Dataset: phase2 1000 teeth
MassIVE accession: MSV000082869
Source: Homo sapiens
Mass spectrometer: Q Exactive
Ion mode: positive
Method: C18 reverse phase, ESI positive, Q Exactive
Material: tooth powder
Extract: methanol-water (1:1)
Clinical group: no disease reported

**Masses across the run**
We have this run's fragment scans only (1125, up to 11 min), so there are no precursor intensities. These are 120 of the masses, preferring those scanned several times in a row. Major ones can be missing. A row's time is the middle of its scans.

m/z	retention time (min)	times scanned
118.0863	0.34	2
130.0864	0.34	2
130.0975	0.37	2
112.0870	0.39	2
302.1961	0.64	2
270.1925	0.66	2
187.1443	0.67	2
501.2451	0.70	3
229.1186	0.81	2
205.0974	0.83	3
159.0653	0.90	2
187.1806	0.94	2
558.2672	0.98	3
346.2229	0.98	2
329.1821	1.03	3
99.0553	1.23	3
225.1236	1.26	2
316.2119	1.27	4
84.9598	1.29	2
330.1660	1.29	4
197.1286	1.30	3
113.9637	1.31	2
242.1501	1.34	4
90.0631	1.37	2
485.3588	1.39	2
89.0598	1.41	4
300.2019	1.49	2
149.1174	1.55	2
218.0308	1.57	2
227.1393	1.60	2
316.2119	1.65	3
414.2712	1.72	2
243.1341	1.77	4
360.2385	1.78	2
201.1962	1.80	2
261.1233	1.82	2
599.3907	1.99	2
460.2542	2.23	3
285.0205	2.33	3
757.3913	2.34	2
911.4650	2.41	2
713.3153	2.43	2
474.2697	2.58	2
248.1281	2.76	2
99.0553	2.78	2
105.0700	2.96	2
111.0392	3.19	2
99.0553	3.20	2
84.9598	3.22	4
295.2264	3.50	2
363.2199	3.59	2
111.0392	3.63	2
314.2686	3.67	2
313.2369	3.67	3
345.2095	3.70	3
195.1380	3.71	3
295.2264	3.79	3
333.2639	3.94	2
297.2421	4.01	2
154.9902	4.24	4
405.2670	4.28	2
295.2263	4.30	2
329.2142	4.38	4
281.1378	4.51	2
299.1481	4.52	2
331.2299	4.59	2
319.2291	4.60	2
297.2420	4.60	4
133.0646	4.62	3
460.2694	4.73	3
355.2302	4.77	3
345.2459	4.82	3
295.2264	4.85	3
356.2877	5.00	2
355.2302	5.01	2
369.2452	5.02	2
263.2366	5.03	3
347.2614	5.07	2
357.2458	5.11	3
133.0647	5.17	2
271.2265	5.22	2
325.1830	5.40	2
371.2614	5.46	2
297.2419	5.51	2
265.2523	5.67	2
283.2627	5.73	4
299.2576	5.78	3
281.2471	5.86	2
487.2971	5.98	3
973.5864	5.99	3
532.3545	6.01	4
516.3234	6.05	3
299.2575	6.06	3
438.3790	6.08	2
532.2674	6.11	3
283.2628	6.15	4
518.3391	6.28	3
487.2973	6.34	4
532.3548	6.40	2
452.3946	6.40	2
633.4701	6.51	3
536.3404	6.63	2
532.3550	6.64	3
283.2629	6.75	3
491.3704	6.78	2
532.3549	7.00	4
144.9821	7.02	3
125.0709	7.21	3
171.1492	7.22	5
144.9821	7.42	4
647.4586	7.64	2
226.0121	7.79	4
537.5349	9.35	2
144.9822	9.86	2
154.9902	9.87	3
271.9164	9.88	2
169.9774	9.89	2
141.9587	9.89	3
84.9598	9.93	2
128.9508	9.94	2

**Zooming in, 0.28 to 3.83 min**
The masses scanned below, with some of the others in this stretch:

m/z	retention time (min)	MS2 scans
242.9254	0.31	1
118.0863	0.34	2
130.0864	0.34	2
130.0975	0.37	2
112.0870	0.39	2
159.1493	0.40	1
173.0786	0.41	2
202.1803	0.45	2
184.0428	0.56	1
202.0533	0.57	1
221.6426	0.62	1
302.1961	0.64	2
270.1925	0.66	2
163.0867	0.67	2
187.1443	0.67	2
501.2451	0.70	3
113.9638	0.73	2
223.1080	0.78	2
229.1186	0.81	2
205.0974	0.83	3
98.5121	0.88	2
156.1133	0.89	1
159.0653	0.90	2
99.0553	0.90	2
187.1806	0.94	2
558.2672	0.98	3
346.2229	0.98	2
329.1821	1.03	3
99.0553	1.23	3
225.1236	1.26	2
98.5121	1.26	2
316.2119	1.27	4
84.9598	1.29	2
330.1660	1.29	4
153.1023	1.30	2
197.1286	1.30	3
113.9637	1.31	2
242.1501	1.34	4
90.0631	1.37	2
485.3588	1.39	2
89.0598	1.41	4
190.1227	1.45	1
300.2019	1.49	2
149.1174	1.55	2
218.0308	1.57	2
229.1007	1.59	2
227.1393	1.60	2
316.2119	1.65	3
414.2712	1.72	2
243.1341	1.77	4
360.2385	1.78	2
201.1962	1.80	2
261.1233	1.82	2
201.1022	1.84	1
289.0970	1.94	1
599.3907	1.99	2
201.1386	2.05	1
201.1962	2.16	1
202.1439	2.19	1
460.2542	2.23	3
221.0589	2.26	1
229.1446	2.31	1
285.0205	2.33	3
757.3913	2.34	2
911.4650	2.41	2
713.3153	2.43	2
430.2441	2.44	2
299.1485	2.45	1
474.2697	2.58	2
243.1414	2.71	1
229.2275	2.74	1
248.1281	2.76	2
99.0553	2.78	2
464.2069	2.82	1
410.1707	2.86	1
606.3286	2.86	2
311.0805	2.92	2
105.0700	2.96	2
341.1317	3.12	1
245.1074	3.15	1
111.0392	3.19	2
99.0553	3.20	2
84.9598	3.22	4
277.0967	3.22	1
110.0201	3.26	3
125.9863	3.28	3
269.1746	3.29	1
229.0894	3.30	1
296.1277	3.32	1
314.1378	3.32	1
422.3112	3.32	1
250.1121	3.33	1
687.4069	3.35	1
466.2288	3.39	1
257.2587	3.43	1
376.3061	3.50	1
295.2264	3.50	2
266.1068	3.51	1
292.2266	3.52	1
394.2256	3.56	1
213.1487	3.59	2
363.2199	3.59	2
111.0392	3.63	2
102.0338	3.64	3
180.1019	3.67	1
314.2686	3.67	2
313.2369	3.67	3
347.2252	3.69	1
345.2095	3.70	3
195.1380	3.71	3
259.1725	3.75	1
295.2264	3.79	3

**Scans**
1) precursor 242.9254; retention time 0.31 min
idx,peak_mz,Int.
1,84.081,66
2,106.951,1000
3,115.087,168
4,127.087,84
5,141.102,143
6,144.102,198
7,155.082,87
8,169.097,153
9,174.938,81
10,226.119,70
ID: Reads as salt cluster ion (C3HO4F3Na2K+). This scan alone may not settle the call. Estimated probability 0.91.

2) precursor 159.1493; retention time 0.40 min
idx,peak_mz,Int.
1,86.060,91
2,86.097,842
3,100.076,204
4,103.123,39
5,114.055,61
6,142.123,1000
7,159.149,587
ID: Best structure, with high confidence: C3:0 Cadaverine, CCC(=O)NCCCCCN (C8H18N2O, [M+H]+). Estimated probability 0.94.
Peak formulas, by exact mass:
159.149 C8H19N2O+ precursor
142.123 C8H16NO+
100.076 C5H10NO+ (*CCNC(=O)CC)
86.097 C5H12N+ (*CCCCCN)
86.060 C4H8NO+ (*CNC(=O)CC)
Structure candidates for C8H18N2O [M+H]+, most likely first:
C3:0 Cadaverine, CCC(=O)NCCCCCN (94%)
something else (6%)

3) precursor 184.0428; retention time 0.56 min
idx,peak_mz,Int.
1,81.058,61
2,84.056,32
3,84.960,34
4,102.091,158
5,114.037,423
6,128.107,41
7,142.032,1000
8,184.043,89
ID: Ion C8H10NO2S+, likely [M+H]+ of C8H9NO2S; structure open. Estimated probability 0.81.
Peak formulas, by exact mass:
184.043 C8H10NO2S+ precursor
142.032 C6H8NOS+
114.037 C5H8NS+

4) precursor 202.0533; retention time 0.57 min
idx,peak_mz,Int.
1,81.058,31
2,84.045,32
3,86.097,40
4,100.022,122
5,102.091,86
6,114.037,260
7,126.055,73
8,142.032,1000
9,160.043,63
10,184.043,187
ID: Best ion formula, uncertain: C8H12NO3S+. Estimated probability 0.74.
Peak formulas, by exact mass:
184.043 C8H10NO2S+
160.043 C6H10NO2S+
142.032 C6H8NOS+
126.055 C6H8NO2+
114.037 C5H8NS+
102.091 C5H12NO+
100.022 C4H6NS+

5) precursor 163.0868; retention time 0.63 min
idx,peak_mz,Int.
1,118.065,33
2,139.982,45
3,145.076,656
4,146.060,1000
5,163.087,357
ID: Composition C9H11N2O+; not identified further. Estimated probability 1.00.
Peak formulas, by exact mass:
163.087 C9H11N2O+ precursor
146.060 C9H8NO+
145.076 C9H9N2+

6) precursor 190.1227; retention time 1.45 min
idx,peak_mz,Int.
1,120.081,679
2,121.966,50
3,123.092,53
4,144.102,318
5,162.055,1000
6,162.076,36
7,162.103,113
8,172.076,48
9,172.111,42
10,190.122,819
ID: Best ion formula, uncertain: C12H16NO+. Another ion of the same compound would help confirm this.

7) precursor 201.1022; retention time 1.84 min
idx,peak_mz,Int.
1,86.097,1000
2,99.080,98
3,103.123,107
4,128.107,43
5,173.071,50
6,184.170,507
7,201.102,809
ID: Best ion formula, uncertain: C12H13N2O+.

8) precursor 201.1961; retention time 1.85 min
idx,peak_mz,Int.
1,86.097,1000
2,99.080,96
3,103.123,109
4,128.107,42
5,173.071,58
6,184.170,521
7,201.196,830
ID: [M+H]+ of C11H24N2O; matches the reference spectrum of CCCCCC(=O)NCCCCCN. Regioisomers cannot be ruled out by MS2.
Peak formulas, by exact mass:
201.196 C11H25N2O+ precursor
184.170 C11H22NO+
128.107 C7H14NO+ (*CNC(=O)CCCCC)
103.123 C5H15N2+ (*NCCCCCN)
99.080 C6H11O+ (*C(=O)CCCCC)
86.097 C5H12N+ (*CCCCCN)

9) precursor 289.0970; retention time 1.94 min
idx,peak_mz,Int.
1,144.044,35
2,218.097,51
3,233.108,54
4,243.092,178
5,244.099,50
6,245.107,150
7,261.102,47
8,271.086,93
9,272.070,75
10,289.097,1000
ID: Ion C18H13N2O2+, likely [M+H]+ of C18H12N2O2; structure open. Estimated probability 0.77.
Peak formulas, by exact mass:
289.097 C18H13N2O2+ precursor
272.070 C18H10NO2+
271.086 C18H11N2O+
261.102 C17H13N2O+
245.107 C17H13N2+
244.099 C17H12N2+•
243.092 C17H11N2+
233.108 C16H13N2+
218.097 C16H12N+
144.044 C9H6NO+
Structure candidates for C18H12N2O2 [M+H]+, most likely first:
O=C1OC(c2c[nH]c3ccccc23)c2[nH]c3ccccc3c21 (in silico) (7%)
N=C1OC(=O)C(c2c[nH]c3ccccc23)=C1c1ccccc1 (in silico) (3%)
something else (90%)

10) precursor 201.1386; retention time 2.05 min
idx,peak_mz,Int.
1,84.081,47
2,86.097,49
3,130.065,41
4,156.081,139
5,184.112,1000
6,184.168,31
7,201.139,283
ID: Ion C13H17N2+, likely [M+H]+ of C13H16N2; structure open. Estimated probability 0.91.
Peak formulas, by exact mass:
201.139 C13H17N2+ precursor
184.112 C13H14N+
156.081 C11H10N+
130.065 C9H8N+
86.097 C5H12N+
84.081 C5H10N+
Structure candidates for C13H16N2 [M+H]+, most likely first:
3-piperidin-2-yl-1H-indole, c1ccc2c(C3CCCCN3)c[nH]c2c1 (6%)
1-(1H-indol-3-yl)cyclopentan-1-amine, NC1(c2c[nH]c3ccccc23)CCCC1 (4%)
something else (90%)

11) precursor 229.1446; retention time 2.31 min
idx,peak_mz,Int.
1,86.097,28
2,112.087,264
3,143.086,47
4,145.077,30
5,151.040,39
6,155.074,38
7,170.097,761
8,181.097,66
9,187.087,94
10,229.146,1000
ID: Ion C13H17N4+, likely [M+H]+ of C13H16N4; structure open. Estimated probability 0.85.
Peak formulas, by exact mass:
229.146 C13H17N4+ precursor
170.097 C12H12N+
143.086 C11H11+
112.087 C5H10N3+

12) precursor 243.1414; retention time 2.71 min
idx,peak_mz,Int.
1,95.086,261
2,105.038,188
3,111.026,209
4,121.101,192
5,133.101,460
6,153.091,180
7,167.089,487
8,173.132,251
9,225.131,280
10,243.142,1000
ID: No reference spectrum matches. No confident formula. Mass differences fit H2O to 225.131. By mass alone: 121.101 C9H13+, 95.086 C7H11+.

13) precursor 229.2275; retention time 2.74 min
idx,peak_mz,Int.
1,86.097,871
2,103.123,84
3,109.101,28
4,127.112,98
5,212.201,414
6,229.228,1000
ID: Level 2: C13H28N2O | [M+H]+ | CCCCCCCC(=O)NCCCCCN.
Peak formulas, by exact mass:
229.228 C13H29N2O+ precursor
212.201 C13H26NO+
127.112 C8H15O+ (*C(=O)CCCCCCC)
109.101 C8H13+
103.123 C5H15N2+ (*NCCCCCN)
86.097 C5H12N+ (*CCCCCN)

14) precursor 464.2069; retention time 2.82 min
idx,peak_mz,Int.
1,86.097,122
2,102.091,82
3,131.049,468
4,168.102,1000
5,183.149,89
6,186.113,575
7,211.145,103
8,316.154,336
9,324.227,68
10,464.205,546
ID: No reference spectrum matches. Ranked ion formulas (unconfirmed): C19H34N3O8S+, score 0.22. By mass alone: 102.091 C5H12NO+, 86.097 C5H12N+.

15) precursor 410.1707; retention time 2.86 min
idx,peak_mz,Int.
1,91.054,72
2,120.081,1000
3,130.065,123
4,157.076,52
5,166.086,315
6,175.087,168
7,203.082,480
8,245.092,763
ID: Ion C22H24N3O5+, likely [M+H]+ of C22H23N3O5; structure open. Estimated probability 0.81. Likely class: Carboxylic acids and derivatives.
Peak formulas, by exact mass:
245.092 C13H13N2O3+
203.082 C11H11N2O2+
175.087 C10H11N2O+
166.086 C9H12NO2+
157.076 C10H9N2+
130.065 C9H8N+
120.081 C8H10N+
91.054 C7H7+
Structure candidates for C22H23N3O5 [M+H]+, most likely first:
O=C(CC1NC(=O)C(Cc2ccccc2)NC1=O)NC(Cc1ccccc1)C(=O)O (in silico) (17%)
something else (83%)

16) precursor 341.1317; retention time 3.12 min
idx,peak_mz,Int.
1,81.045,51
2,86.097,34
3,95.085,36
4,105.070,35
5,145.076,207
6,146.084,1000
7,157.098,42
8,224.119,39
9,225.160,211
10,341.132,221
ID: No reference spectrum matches. Ranked ion formulas (unconfirmed): C19H21N2O2S+, score 0.69. Top candidate: [M+H]+ of C19H20N2O2S. Under C19H21N2O2S+: fragment formulas: 157.098 C7H13N2O2+, 145.076 C9H9N2+, 81.045 C4H5N2+.

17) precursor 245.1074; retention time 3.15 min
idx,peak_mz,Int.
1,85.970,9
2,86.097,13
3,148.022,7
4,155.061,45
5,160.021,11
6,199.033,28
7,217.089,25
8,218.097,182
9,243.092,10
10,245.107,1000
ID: Ion C17H13N2+, likely [M+H]+ of C17H12N2; structure open. Estimated probability 0.91.
Peak formulas, by exact mass:
245.107 C17H13N2+ precursor
218.097 C16H12N+
217.089 C16H11N+•
155.061 C10H7N2+

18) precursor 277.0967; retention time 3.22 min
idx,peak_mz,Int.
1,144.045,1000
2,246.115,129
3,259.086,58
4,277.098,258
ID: Best ion formula, uncertain: C17H13N2O2+. Estimated probability 0.85.
Peak formulas, by exact mass:
277.098 C17H13N2O2+ precursor
259.086 C17H11N2O+
144.045 C9H6NO+
Structure candidates for C17H12N2O2 [M+H]+, most likely first:
(5-hydroxy-1H-indol-2-yl)-(1H-indol-2-yl)methanone, O=C(c1cc2ccccc2[nH]1)c1cc2cc(O)ccc2[nH]1 (17%)
something else (83%)

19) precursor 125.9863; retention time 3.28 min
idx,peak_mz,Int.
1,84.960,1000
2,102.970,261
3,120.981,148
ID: Reads as calcium adduct ion (CaC3H4NO2+). Estimated probability 0.65.

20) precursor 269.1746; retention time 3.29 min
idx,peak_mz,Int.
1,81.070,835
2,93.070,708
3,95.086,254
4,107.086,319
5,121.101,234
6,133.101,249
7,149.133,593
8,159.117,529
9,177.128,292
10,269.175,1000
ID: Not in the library, but it fragments like 1,4-dioxacyclohexadecane-5,16-dione (O=C1CCCCCCCCCCC(=O)OCCO1) offset by +12.0000 = +C. So [M+H]+ of C15H24O4. The formula is firmer than the structure.
Peak formulas, by exact mass:
269.175 C15H25O4+ precursor
177.128 C12H17O+
159.117 C12H15+
149.133 C11H17+
133.101 C10H13+
121.101 C9H13+
107.086 C8H11+
95.086 C7H11+
93.070 C7H9+
81.070 C6H9+

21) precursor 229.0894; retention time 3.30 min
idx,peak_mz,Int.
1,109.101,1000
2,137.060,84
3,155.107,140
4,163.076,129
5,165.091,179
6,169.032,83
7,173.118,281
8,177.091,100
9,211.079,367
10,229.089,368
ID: Best ion formula, uncertain: C11H17O3S+. Estimated probability 0.53.
Peak formulas, by exact mass:
229.089 C11H17O3S+ precursor
211.079 C11H15O2S+
177.091 C11H13O2+
169.032 C8H9O2S+
165.091 C10H13O2+
163.076 C10H11O2+
155.107 C9H15O2+
137.060 C8H9O2+
109.101 C8H13+

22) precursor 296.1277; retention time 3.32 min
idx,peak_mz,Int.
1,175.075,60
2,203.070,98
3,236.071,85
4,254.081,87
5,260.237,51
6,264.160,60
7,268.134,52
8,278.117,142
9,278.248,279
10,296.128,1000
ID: Ion C18H18NO3+, likely [M+H]+ of C18H17NO3; structure open. Estimated probability 0.84.
Peak formulas, by exact mass:
296.128 C18H18NO3+ precursor
278.117 C18H16NO2+
268.134 C17H18NO2+
254.081 C15H12NO3+
236.071 C15H10NO2+
203.070 C12H11O3+
175.075 C11H11O2+
Structure candidates for C18H17NO3 [M+H]+, most likely first:
CC(C)c1ccc2c(c1)OC1(O)c3cccc(N)c3C(=O)C21 (44%)
CC(C)c1ccc2c(c1)OC1c3cccc(N)c3C(=O)C21O (4%)
something else (52%)

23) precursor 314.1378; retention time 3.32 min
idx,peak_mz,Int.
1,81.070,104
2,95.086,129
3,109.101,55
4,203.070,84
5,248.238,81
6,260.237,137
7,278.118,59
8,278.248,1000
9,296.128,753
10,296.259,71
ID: Best ion formula, uncertain: C18H20NO4+. Another ion of the same compound would help confirm this. Some main peaks are unassigned, so the spectrum may be mixed.

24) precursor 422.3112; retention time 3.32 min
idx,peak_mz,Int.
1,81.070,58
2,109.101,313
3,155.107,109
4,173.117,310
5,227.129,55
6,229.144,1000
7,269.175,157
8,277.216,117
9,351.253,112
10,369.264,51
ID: Probably MG 18:1;O3, C21H40O7, as [M+NH4]+. Estimated probability 0.71.
Peak formulas, by exact mass:
369.264 C21H37O5+
351.253 C21H35O4+
277.216 C18H29O2+
229.144 C12H21O4+
227.129 C12H19O4+
173.117 C9H17O3+
155.107 C9H15O2+
109.101 C8H13+
81.070 C6H9+

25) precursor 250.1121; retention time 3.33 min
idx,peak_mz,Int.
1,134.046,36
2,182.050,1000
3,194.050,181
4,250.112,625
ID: Tentatively N-(3-methylbut-2-enyl)-2-methylsulfanyl-7H-purin-6-amine, CSc1nc(NCC=C(C)C)c2[nH]cnc2n1 (C11H15N5S, [M+H]+). Estimated probability 0.61.
Peak formulas, by exact mass:
250.112 C11H16N5S+ precursor
194.050 C7H8N5S+
182.050 C6H8N5S+
Structure candidates for C11H15N5S [M+H]+, most likely first:
N-(3-methylbut-2-enyl)-2-methylsulfanyl-7H-purin-6-amine, CSc1nc(NCC=C(C)C)c2[nH]cnc2n1 (61%)
something else (39%)

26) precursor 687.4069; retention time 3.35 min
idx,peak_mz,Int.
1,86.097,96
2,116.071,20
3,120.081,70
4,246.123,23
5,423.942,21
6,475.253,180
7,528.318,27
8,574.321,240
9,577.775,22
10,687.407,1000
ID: Ion C33H56N6NaO8+, likely [M+Na]+ of C33H56N6O8; structure open. This scan alone may not settle the call. Estimated probability 0.80.
Peak formulas, by exact mass:
687.407 C33H56N6NaO8+ precursor
574.321 C27H45N5NaO7+
246.123 C13H16N3O2+
120.081 C8H10N+
116.071 C5H10NO2+
86.097 C5H12N+

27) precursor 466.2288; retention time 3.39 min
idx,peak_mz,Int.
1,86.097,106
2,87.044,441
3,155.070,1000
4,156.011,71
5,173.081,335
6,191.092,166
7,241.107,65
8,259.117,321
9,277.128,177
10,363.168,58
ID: [M+NH4]+ of C20H32O11, probably CC(O)CC(=O)OC(C)CC(=O)OC(C)CC(=O)OC(C)CC(=O)OC(C)CC(=O)O. Estimated probability 0.73. Likely class: Carboxylic acids and derivatives.
Peak formulas, by exact mass:
277.128 C12H21O7+
259.117 C12H19O6+
241.107 C12H17O5+
191.092 C8H15O5+
173.081 C8H13O4+
155.070 C8H11O3+
87.044 C4H7O2+
Structure candidates for C20H32O11 [M+NH4]+, most likely first:
CC(O)CC(=O)OC(C)CC(=O)OC(C)CC(=O)OC(C)CC(=O)OC(C)CC(=O)O (73%)
something else (27%)

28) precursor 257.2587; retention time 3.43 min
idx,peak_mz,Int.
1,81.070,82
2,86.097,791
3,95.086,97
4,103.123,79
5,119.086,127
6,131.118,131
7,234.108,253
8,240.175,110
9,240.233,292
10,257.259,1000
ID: Tentatively N-(5-aminopentyl)decanamide, CCCCCCCCCC(=O)NCCCCCN or a related isomer (C15H32N2O, [M+H]+). This structure is predicted, not taken from a compound database. Estimated probability 0.65.
Peak formulas, by exact mass:
257.259 C15H33N2O+ precursor
240.233 C15H30NO+
131.118 C6H15N2O+
119.086 C9H11+
103.123 C5H15N2+
95.086 C7H11+
86.097 C5H12N+
81.070 C6H9+

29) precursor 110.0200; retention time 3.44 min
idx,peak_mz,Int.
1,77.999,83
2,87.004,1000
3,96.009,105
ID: Reads as inorganic or metal-containing ion. Estimated probability 0.92.

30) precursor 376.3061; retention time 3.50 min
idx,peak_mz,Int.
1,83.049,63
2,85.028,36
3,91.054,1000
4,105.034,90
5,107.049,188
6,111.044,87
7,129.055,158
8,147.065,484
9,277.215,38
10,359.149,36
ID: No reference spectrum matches. Ranked ion formulas (unconfirmed): C20H42NO5+, score 0.61. Top candidate: [M+NH4]+ of C20H38O5. Under C20H42NO5+: fragment formulas: 147.065 C6H11O4+, 129.055 C6H9O3+, 111.044 C6H7O2+, 107.049 C7H7O+, 105.034 C7H5O+, 91.054 C7H7+, 83.049 C5H7O+.

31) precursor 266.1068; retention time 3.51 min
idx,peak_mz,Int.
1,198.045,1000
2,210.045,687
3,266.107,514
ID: Ion C11H16N5OS+, likely [M+H]+ of C11H15N5OS; structure open. This scan alone may not settle the call. Estimated probability 0.91.
Peak formulas, by exact mass:
266.107 C11H16N5OS+ precursor
210.045 C7H8N5OS+
198.045 C6H8N5OS+
Structure candidates for C11H15N5OS [M+H]+, most likely first:
CSc1nc(NCC=C(C)C)c2[nH]c(=O)[nH]c2n1 (in silico) (13%)
something else (87%)

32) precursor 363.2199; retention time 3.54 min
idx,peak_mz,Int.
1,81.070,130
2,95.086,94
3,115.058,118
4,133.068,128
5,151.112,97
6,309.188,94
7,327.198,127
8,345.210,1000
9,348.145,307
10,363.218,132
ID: Best ion formula, uncertain: C18H35O5S+. Estimated probability 0.55.
Peak formulas, by exact mass:
363.218 C18H35O5S+ precursor
345.210 C18H33O4S+
327.198 C18H31O3S+
309.188 C18H29O2S+
151.112 C10H15O+
133.068 C6H13OS+
115.058 C6H11S+
95.086 C7H11+
81.070 C6H9+
Structure candidates for C18H34O5S [M+H]+, most likely first:
18-sulfooctadec-9-enoic acid, O=C(O)CCCCCCCC=CCCCCCCCCS(=O)(=O)O (14%)
CC(C)(CCCS(=O)CCCC(C)(C)CCC(=O)O)CCC(=O)O (5%)
something else (81%)

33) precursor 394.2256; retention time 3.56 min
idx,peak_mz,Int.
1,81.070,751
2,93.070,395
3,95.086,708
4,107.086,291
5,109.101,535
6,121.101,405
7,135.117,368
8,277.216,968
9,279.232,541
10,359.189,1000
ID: Ion C18H36NO6S+, likely [M+NH4]+ of C18H32O6S; structure open. Estimated probability 0.89.
Peak formulas, by exact mass:
359.189 C18H31O5S+
135.117 C10H15+
121.101 C9H13+
109.101 C8H13+
107.086 C8H11+
95.086 C7H11+
93.070 C7H9+
81.070 C6H9+

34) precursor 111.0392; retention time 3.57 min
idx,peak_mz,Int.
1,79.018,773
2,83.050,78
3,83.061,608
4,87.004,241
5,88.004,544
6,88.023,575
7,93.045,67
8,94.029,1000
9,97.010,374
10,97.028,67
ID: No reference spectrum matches. No confident formula.

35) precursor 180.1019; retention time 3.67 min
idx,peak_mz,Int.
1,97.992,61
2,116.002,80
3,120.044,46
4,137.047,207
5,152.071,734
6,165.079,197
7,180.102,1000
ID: Tentatively ethyl 4-(methylamino)benzoate, CCOC(=O)c1ccc(NC)cc1 (C10H13NO2, [M+H]+). Estimated probability 0.54. Likely class: Benzene and substituted derivatives.
Peak formulas, by exact mass:
180.102 C10H14NO2+ precursor
165.079 C9H11NO2+•
152.071 C8H10NO2+
137.047 C7H7NO2+•
120.044 C7H6NO+
Structure candidates for C10H13NO2 [M+H]+, most likely first:
ethyl 4-(methylamino)benzoate, CCOC(=O)c1ccc(NC)cc1 (54%)
something else (46%)

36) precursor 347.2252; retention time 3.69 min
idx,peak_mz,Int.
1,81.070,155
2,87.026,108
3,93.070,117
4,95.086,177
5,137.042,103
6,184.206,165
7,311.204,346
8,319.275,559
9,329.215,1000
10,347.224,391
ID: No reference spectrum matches. No confident formula. Mass differences fit H2O to 329.215, 2 H2O to 311.204. By mass alone: 95.086 C7H11+, 93.070 C7H9+, 81.070 C6H9+.

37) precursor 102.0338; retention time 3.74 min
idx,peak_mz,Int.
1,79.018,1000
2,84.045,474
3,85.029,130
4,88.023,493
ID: Composition C7H4N+; not identified further. Another ion of the same compound would help confirm this. Some main peaks are unassigned, so the spectrum may be mixed.

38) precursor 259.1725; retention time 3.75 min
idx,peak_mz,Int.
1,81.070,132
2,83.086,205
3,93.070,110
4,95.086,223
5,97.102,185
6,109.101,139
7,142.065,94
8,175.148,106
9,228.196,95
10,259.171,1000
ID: Composition C14H27O2S+; not identified further. Estimated probability 0.97.
Peak formulas, by exact mass:
259.171 C14H27O2S+ precursor
175.148 C13H19+
109.101 C8H13+
97.102 C7H13+
95.086 C7H11+
93.070 C7H9+
83.086 C6H11+
81.070 C6H9+

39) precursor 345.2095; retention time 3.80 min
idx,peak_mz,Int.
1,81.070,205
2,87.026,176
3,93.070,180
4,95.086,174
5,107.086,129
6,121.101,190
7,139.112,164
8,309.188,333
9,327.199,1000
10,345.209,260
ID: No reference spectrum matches. Ranked ion formulas (unconfirmed): C18H33O4S+, score 0.51. Top candidate: [M+H]+ of C18H32O4S. Under C18H33O4S+: fragments: 327.199 C18H31O3S+, 309.188 C18H29O2S+, 139.112 C9H15O+, 121.101 C9H13+, 107.086 C8H11+, 95.086 C7H11+, 93.070 C7H9+, 87.026 C4H7S+, 81.070 C6H9+. Mass differences fit H2O to 327.199, 2 H2O to 309.188.

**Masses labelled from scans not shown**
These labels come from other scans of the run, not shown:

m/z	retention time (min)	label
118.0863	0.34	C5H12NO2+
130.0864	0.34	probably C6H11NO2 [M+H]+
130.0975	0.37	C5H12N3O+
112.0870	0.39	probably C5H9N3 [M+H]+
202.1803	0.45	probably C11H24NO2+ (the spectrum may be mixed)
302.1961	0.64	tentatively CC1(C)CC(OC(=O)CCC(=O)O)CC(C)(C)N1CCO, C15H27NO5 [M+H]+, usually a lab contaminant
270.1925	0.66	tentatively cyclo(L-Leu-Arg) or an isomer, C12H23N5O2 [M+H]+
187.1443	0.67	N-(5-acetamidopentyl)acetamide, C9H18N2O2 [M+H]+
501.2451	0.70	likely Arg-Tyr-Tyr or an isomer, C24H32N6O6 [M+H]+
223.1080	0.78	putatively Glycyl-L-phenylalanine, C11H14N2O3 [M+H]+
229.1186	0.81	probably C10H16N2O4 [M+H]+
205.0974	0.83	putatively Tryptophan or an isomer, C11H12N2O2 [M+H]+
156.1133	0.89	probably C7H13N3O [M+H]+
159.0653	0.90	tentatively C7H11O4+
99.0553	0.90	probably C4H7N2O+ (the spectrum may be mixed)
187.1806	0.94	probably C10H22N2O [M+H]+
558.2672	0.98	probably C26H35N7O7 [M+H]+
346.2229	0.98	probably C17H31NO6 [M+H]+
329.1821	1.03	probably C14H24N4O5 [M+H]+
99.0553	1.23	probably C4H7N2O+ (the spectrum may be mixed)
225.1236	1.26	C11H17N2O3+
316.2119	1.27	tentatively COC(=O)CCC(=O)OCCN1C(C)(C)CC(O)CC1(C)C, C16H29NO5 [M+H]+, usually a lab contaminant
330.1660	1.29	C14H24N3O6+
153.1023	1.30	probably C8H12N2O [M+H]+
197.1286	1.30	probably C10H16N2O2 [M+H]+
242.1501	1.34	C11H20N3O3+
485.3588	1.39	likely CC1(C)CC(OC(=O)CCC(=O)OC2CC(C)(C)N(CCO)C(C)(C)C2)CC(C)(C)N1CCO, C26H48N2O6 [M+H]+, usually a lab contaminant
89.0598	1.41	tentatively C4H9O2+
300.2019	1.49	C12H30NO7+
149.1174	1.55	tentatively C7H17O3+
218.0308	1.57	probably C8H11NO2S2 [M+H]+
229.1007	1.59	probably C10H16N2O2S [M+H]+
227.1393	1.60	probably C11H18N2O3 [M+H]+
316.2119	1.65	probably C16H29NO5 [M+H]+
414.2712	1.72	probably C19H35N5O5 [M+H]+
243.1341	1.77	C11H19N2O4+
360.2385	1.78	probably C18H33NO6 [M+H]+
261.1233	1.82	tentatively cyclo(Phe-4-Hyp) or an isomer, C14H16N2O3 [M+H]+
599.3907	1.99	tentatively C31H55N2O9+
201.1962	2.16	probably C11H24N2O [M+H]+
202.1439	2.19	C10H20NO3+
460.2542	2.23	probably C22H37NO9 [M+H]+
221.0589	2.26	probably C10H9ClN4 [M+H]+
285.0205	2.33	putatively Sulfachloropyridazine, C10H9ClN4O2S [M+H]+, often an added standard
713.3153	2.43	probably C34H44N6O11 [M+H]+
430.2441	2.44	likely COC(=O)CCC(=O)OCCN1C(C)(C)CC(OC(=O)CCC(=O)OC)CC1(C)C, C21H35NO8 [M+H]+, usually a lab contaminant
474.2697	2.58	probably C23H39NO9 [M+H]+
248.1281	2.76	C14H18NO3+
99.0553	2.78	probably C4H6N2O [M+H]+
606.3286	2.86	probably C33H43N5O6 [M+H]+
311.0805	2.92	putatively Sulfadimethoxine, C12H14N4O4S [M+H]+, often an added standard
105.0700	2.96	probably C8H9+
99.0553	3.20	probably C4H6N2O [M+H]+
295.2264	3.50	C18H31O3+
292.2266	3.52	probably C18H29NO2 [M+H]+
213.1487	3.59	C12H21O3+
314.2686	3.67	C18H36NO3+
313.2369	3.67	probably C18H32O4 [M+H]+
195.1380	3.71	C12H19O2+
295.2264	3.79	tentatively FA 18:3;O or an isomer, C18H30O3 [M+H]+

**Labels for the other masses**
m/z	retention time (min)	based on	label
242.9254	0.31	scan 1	probably a salt cluster ion
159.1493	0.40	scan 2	C3:0 Cadaverine, C8H18N2O [M+H]+
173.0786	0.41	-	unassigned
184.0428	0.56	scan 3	probably C8H9NO2S [M+H]+
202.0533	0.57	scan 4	tentatively C8H12NO3S+
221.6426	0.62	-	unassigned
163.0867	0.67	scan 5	C9H11N2O+
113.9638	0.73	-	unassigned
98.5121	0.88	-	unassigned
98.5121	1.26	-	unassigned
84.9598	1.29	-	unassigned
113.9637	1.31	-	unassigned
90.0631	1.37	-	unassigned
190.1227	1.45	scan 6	tentatively C12H16NO+
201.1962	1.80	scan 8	putatively CCCCCC(=O)NCCCCCN, C11H24N2O [M+H]+
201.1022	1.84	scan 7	tentatively C12H13N2O+
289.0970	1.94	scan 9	probably C18H12N2O2 [M+H]+
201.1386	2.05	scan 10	probably C13H16N2 [M+H]+
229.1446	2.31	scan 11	probably C13H16N4 [M+H]+
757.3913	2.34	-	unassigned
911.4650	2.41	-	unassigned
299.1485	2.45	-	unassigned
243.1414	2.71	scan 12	unassigned
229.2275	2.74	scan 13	putatively CCCCCCCC(=O)NCCCCCN, C13H28N2O [M+H]+
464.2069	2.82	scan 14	unassigned
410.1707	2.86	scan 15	probably C22H23N3O5 [M+H]+
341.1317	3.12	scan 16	unassigned
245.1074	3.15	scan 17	probably C17H12N2 [M+H]+
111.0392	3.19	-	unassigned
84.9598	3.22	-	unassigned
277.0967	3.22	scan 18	tentatively C17H13N2O2+
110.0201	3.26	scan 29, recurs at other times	probably an inorganic or metal-containing ion (perhaps background, or a peak's tail)
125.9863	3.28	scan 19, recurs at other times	probably a calcium adduct ion (perhaps background, or a peak's tail)
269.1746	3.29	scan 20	probably C15H24O4 [M+H]+
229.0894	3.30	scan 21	tentatively C11H17O3S+
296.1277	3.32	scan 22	probably C18H17NO3 [M+H]+
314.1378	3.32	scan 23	tentatively C18H20NO4+ (the spectrum may be mixed)
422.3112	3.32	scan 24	likely MG 18:1;O3, C21H40O7 [M+NH4]+
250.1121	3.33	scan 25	tentatively N-(3-methylbut-2-enyl)-2-methylsulfanyl-7H-purin-6-amine, C11H15N5S [M+H]+
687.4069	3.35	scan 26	probably C33H56N6O8 [M+Na]+
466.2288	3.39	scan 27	likely CC(O)CC(=O)OC(C)CC(=O)OC(C)CC(=O)OC(C)CC(=O)OC(C)CC(=O)O, C20H32O11 [M+NH4]+
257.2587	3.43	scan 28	tentatively N-(5-aminopentyl)decanamide or an isomer, C15H32N2O [M+H]+
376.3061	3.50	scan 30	unassigned
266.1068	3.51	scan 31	probably C11H15N5OS [M+H]+
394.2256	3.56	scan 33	probably C18H32O6S [M+NH4]+
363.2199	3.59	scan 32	tentatively C18H35O5S+
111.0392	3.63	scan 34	unassigned
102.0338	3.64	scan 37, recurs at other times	probably C7H4N+ (the spectrum may be mixed) (perhaps background, or a peak's tail)
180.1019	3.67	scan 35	tentatively ethyl 4-(methylamino)benzoate, C10H13NO2 [M+H]+
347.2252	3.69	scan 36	unassigned
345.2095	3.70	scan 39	unassigned
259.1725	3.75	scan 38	C14H27O2S+